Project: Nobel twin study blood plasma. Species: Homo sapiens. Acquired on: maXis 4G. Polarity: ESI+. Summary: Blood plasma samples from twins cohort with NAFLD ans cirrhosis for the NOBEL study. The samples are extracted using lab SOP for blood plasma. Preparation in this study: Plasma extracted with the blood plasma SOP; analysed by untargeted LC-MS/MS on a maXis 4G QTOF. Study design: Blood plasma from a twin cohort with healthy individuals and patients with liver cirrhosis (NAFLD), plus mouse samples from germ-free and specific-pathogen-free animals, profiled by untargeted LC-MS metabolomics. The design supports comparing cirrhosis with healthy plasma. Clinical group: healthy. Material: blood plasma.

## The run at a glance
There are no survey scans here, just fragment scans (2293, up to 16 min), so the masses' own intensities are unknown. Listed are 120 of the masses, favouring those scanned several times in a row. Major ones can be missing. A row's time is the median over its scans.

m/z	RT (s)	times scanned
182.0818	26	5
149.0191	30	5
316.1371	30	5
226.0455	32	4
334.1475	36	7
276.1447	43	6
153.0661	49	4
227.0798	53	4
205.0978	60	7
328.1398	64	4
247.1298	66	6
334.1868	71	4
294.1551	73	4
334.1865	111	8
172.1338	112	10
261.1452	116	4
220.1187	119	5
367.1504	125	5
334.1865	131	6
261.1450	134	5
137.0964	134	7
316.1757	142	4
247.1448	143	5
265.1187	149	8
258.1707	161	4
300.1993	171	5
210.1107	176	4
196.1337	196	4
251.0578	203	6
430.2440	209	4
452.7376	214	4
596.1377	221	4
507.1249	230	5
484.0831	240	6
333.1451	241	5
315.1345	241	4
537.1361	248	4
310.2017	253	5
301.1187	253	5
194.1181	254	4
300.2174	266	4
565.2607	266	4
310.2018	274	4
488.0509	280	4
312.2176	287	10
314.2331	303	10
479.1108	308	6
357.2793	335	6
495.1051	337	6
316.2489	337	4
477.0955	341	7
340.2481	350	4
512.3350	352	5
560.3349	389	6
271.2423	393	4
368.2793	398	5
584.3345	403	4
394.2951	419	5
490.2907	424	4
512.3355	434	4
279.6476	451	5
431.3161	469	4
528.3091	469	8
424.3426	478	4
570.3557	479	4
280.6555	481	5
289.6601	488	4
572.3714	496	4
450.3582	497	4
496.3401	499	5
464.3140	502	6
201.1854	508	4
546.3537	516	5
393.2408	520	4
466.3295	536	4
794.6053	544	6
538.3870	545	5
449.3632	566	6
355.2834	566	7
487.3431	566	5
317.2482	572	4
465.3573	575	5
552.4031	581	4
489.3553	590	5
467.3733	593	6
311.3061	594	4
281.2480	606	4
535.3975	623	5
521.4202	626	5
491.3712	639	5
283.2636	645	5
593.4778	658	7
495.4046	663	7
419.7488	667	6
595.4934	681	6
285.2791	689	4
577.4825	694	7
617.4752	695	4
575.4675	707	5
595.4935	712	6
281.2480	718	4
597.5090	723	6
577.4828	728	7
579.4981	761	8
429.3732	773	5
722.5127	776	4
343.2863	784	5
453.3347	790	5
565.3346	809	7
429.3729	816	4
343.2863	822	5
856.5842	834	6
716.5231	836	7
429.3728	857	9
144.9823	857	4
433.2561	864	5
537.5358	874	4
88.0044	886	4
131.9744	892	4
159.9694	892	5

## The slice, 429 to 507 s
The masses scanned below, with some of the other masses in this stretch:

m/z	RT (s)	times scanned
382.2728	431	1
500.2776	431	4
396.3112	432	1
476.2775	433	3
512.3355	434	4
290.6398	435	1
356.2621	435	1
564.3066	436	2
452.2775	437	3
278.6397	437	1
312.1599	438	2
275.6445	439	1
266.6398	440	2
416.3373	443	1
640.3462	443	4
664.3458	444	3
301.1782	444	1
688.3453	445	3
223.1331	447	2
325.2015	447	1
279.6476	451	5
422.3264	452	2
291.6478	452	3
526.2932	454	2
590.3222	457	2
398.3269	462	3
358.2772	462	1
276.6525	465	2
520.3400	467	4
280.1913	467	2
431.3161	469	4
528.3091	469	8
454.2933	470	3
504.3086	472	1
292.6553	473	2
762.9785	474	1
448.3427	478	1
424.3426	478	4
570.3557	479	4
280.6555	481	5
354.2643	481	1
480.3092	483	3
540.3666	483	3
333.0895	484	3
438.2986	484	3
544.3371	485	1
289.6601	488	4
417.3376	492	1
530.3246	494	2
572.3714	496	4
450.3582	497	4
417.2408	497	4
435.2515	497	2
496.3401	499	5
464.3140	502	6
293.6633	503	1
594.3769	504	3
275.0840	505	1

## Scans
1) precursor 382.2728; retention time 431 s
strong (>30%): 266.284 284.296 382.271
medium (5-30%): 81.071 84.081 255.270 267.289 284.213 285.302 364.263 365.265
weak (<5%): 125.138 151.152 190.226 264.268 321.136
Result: A weak lead: SPBP 18:0;O2, C18H40NO5P, [M+H]+.
Assigned peaks:
- m/z 81.071 C6H9+
- m/z 84.081 C5H10N+
- m/z 255.270 C17H35O+
- m/z 284.296 C18H38NO+ (H3PO4 lost)
- m/z 364.263 C18H39NO4P+ (H2O lost)
- m/z 382.271 precursor

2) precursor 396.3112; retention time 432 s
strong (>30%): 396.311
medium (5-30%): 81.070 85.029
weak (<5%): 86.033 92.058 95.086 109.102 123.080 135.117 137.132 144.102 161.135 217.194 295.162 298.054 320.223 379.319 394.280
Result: Ion formula C23H42NO4+; adduct and structure open. Class: Fatty Acyls.
Assigned peaks:
- m/z 81.070 C6H9+
- m/z 85.029 C4H5O2+
- m/z 95.086 C7H11+
- m/z 123.080 C8H11O+
- m/z 135.117 C10H15+
- m/z 137.132 C10H17+
- m/z 144.102 C7H14NO2+
- m/z 396.311 precursor

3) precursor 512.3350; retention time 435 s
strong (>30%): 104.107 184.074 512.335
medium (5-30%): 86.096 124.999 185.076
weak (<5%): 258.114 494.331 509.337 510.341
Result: A weak lead: LPC 16:0;O, C24H50NO8P, [M+H]+.
Assigned peaks:
- m/z 86.096 C5H12N+
- m/z 104.107 C5H14NO+
- m/z 124.999 C2H6O4P+
- m/z 184.074 C5H15NO4P+
- m/z 512.335 precursor

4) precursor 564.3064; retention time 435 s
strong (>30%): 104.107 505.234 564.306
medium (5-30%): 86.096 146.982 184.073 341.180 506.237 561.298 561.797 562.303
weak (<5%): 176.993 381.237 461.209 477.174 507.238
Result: A weak lead: LPC 20:5, C28H48NO7P, [M+Na]+.
Assigned peaks:
- m/z 86.096 C5H12N+
- m/z 104.107 C5H14NO+
- m/z 146.982 C2H5NaO4P+
- m/z 176.993 C3H7NaO5P+
- m/z 461.209 C23H35NaO6P+
- m/z 505.234 C25H39NaO7P+ (C3H9N lost)
- m/z 564.306 precursor

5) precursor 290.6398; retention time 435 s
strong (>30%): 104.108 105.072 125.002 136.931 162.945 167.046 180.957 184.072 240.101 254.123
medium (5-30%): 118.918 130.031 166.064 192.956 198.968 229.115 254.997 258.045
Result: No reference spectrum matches. Formula: undetermined.

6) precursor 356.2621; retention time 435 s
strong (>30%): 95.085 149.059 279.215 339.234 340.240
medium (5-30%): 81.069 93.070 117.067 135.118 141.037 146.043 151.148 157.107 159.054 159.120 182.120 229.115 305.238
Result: Tentative composition C20H38NO2S+. This scan alone may not settle the call.

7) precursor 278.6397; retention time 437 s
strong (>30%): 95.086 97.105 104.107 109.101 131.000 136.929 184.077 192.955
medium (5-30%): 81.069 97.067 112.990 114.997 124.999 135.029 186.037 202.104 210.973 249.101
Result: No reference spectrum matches. Formula: undetermined.

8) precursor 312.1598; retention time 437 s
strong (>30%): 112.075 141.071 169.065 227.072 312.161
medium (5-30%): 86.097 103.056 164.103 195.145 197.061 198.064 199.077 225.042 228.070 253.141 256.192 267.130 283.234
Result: Ion formula C19H22NO3+; adduct and structure open. This scan alone may not settle the call.

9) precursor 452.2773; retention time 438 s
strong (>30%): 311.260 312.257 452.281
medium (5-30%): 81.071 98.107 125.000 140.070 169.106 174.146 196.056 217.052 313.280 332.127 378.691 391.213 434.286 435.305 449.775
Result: Tentative composition C21H43NO7P+.

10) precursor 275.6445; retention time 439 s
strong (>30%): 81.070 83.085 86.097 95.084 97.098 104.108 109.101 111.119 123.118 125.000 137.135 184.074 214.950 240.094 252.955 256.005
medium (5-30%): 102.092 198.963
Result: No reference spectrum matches. Formula: undetermined.

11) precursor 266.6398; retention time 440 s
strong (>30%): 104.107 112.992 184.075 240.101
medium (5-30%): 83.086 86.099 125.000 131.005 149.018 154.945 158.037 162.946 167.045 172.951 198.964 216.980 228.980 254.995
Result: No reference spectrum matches. Formula: undetermined.

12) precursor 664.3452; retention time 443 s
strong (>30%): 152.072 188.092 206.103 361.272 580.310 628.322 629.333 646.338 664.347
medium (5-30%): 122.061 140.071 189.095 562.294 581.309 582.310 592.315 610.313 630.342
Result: C31H55NO12P+; most likely C31H54NO12P as [M+H]+. No structure assigned.

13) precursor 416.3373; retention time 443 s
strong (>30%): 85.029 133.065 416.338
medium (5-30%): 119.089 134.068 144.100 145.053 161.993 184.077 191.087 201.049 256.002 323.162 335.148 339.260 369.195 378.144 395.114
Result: Tentative composition C23H46NO5+.
Assigned peaks:
- m/z 85.029 C4H5O2+
- m/z 133.065 C9H9O+
- m/z 416.338 precursor

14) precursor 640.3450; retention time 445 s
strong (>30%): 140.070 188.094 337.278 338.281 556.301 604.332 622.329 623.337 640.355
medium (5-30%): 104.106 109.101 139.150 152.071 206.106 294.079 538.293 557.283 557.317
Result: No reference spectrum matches. Formula: undetermined. Fragments with one fitting formula: 152.071 C8H10NO2+, 109.101 C8H13+.

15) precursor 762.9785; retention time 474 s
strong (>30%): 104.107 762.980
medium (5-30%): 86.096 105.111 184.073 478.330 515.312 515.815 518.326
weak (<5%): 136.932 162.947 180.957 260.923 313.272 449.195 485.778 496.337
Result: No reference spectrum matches. Formula: undetermined. Fragments with one fitting formula: 104.107 C5H14NO+, 86.096 C5H12N+. Possible markers: 104.107 (choline).

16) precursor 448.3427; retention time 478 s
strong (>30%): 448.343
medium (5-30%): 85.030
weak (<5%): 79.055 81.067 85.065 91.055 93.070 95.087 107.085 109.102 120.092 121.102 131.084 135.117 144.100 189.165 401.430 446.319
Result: Ion formula C27H46NO4+; adduct and structure open.

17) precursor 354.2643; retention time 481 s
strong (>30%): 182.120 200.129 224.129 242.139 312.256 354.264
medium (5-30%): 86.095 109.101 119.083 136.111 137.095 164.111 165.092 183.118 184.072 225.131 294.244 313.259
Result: Tentative composition C20H36NO4+. This scan alone may not settle the call.

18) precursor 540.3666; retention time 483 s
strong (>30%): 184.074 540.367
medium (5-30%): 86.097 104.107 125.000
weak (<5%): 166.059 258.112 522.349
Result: C26H55NO8P+; most likely C26H54NO8P as [M+H]+. No structure assigned. Class: Glycerophospholipids.
Assigned peaks:
- m/z 86.097 C5H12N+
- m/z 104.107 C5H14NO+
- m/z 125.000 C2H6O4P+
- m/z 184.074 C5H15NO4P+

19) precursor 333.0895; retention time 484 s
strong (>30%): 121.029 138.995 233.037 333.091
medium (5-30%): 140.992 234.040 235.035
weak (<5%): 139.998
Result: C18H18ClO4+; most likely C18H17ClO4 as [M+H]+. No structure assigned. Class: Benzene and substituted derivatives.
Possible structures for C18H17ClO4 [M+H]+ (probability):
- methyl 2-[4-(4-chlorobenzoyl)phenoxy]-2-methylpropanoate, COC(=O)C(C)(C)Oc1ccc(C(=O)c2ccc(Cl)cc2)cc1, p=0.23
- 2-[4-(4-chlorobenzoyl)phenoxy]-2-methylbutanoic acid, CCC(C)(Oc1ccc(C(=O)c2ccc(Cl)cc2)cc1)C(=O)O, p=0.10
- 3-[4-(4-chlorobenzoyl)phenoxy]-2,2-dimethylpropanoic acid, CC(C)(COc1ccc(C(=O)c2ccc(Cl)cc2)cc1)C(=O)O, p=0.04
- ethyl 2-[4-(4-chlorobenzoyl)phenoxy]propanoate, CCOC(=O)C(C)Oc1ccc(C(=O)c2ccc(Cl)cc2)cc1, p=0.03
- other, p=0.60
Assigned peaks:
- m/z 121.029 C7H5O2+
- m/z 138.995 C7H4ClO+
- m/z 233.037 C13H10ClO2+
- m/z 333.091 precursor

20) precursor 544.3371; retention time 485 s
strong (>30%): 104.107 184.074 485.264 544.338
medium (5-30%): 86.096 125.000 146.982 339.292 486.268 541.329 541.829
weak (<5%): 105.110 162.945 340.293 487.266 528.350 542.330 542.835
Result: C26H52NNaO7P+; most likely C26H52NO7P as [M+Na]+. No structure assigned. Class: Glycerophospholipids.
Assigned peaks:
- m/z 86.096 C5H12N+
- m/z 104.107 C5H14NO+
- m/z 146.982 C2H5NaO4P+
- m/z 339.292 C21H39O3+
- m/z 485.264 C23H43NaO7P+ (C3H9N lost)
- m/z 544.338 precursor

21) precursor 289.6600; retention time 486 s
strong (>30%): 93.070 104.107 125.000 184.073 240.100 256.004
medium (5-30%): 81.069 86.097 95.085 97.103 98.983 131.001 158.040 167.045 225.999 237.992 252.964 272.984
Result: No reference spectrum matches. Formula: undetermined. Fragments with one fitting formula: 86.097 C5H12N+, 81.069 C6H9+.

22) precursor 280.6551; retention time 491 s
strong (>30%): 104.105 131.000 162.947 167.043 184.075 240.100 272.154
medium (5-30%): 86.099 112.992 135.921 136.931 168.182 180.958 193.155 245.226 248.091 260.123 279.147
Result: Reads as inorganic or metal-containing ion. This scan alone may not settle the call.

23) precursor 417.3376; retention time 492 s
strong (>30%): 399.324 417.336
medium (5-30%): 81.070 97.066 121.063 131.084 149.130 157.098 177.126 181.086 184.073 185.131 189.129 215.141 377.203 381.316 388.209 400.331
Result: Tentative composition C27H45O3+.

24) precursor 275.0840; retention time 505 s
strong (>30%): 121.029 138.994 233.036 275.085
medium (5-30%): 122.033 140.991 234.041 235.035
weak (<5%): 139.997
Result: C16H16ClO2+; most likely C16H15ClO2 as [M+H]+. No structure assigned. Class: Benzene and substituted derivatives. This scan alone may not settle the call.
Possible structures for C16H15ClO2 [M+H]+ (probability):
- (4-chlorophenyl)-(4-propan-2-yloxyphenyl)methanone, CC(C)Oc1ccc(C(=O)c2ccc(Cl)cc2)cc1, p=0.48
- (3-chlorophenyl)-(4-propan-2-yloxyphenyl)methanone, CC(C)Oc1ccc(C(=O)c2cccc(Cl)c2)cc1, p=0.14
- (2-chlorophenyl)-(4-propan-2-yloxyphenyl)methanone, CC(C)Oc1ccc(C(=O)c2ccccc2Cl)cc1, p=0.11
- other, p=0.27
Assigned peaks:
- m/z 121.029 C7H5O2+
- m/z 138.994 C7H4ClO+
- m/z 233.036 C13H10ClO2+ (C3H6 lost)
- m/z 275.085 precursor

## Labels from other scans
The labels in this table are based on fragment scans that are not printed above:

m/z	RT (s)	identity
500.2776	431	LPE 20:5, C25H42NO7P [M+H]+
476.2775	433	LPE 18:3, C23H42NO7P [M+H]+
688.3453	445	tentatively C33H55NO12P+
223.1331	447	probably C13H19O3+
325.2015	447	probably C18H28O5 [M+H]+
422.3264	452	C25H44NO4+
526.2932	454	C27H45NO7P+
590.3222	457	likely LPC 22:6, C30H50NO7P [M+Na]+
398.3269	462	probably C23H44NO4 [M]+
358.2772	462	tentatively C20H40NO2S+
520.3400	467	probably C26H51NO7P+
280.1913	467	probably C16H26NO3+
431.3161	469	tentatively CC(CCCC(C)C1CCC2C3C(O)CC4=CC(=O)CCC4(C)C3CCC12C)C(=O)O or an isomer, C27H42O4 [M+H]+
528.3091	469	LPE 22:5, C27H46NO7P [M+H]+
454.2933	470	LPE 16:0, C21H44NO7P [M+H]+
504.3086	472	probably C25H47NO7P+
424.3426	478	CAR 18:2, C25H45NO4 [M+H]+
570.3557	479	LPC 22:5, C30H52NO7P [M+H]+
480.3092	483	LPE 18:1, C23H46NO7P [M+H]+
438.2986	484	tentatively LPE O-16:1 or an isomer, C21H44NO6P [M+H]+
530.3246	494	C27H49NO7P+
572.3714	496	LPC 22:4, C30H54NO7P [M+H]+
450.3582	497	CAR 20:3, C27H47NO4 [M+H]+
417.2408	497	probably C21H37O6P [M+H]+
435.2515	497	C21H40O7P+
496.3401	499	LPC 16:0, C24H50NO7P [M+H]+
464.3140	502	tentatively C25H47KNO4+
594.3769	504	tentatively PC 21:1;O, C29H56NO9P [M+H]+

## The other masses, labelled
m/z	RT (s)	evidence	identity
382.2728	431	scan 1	tentatively SPBP 18:0;O2, C18H40NO5P [M+H]+
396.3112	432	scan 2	C23H42NO4+
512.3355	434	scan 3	tentatively LPC 16:0;O, C24H50NO8P [M+H]+
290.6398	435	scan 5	unknown
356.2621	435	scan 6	tentatively C20H38NO2S+
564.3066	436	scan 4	tentatively LPC 20:5, C28H48NO7P [M+Na]+
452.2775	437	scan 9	tentatively C21H43NO7P+
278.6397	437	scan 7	unknown
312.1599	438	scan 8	probably C19H22NO3+
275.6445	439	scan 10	unknown
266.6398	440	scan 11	unknown
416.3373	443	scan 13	tentatively C23H46NO5+
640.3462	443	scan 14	unknown
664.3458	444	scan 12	probably C31H54NO12P [M+H]+
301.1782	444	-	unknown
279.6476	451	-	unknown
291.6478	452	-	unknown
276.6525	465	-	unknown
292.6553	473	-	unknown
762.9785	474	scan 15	unknown
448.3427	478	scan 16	probably C27H46NO4+
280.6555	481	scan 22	probably an inorganic or metal-containing ion
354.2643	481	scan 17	tentatively C20H36NO4+
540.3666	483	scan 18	probably C26H54NO8P [M+H]+
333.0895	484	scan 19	probably C18H17ClO4 [M+H]+
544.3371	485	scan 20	probably C26H52NO7P [M+Na]+
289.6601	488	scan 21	unknown
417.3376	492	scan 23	tentatively C27H45O3+
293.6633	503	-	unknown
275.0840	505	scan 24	probably C16H15ClO2 [M+H]+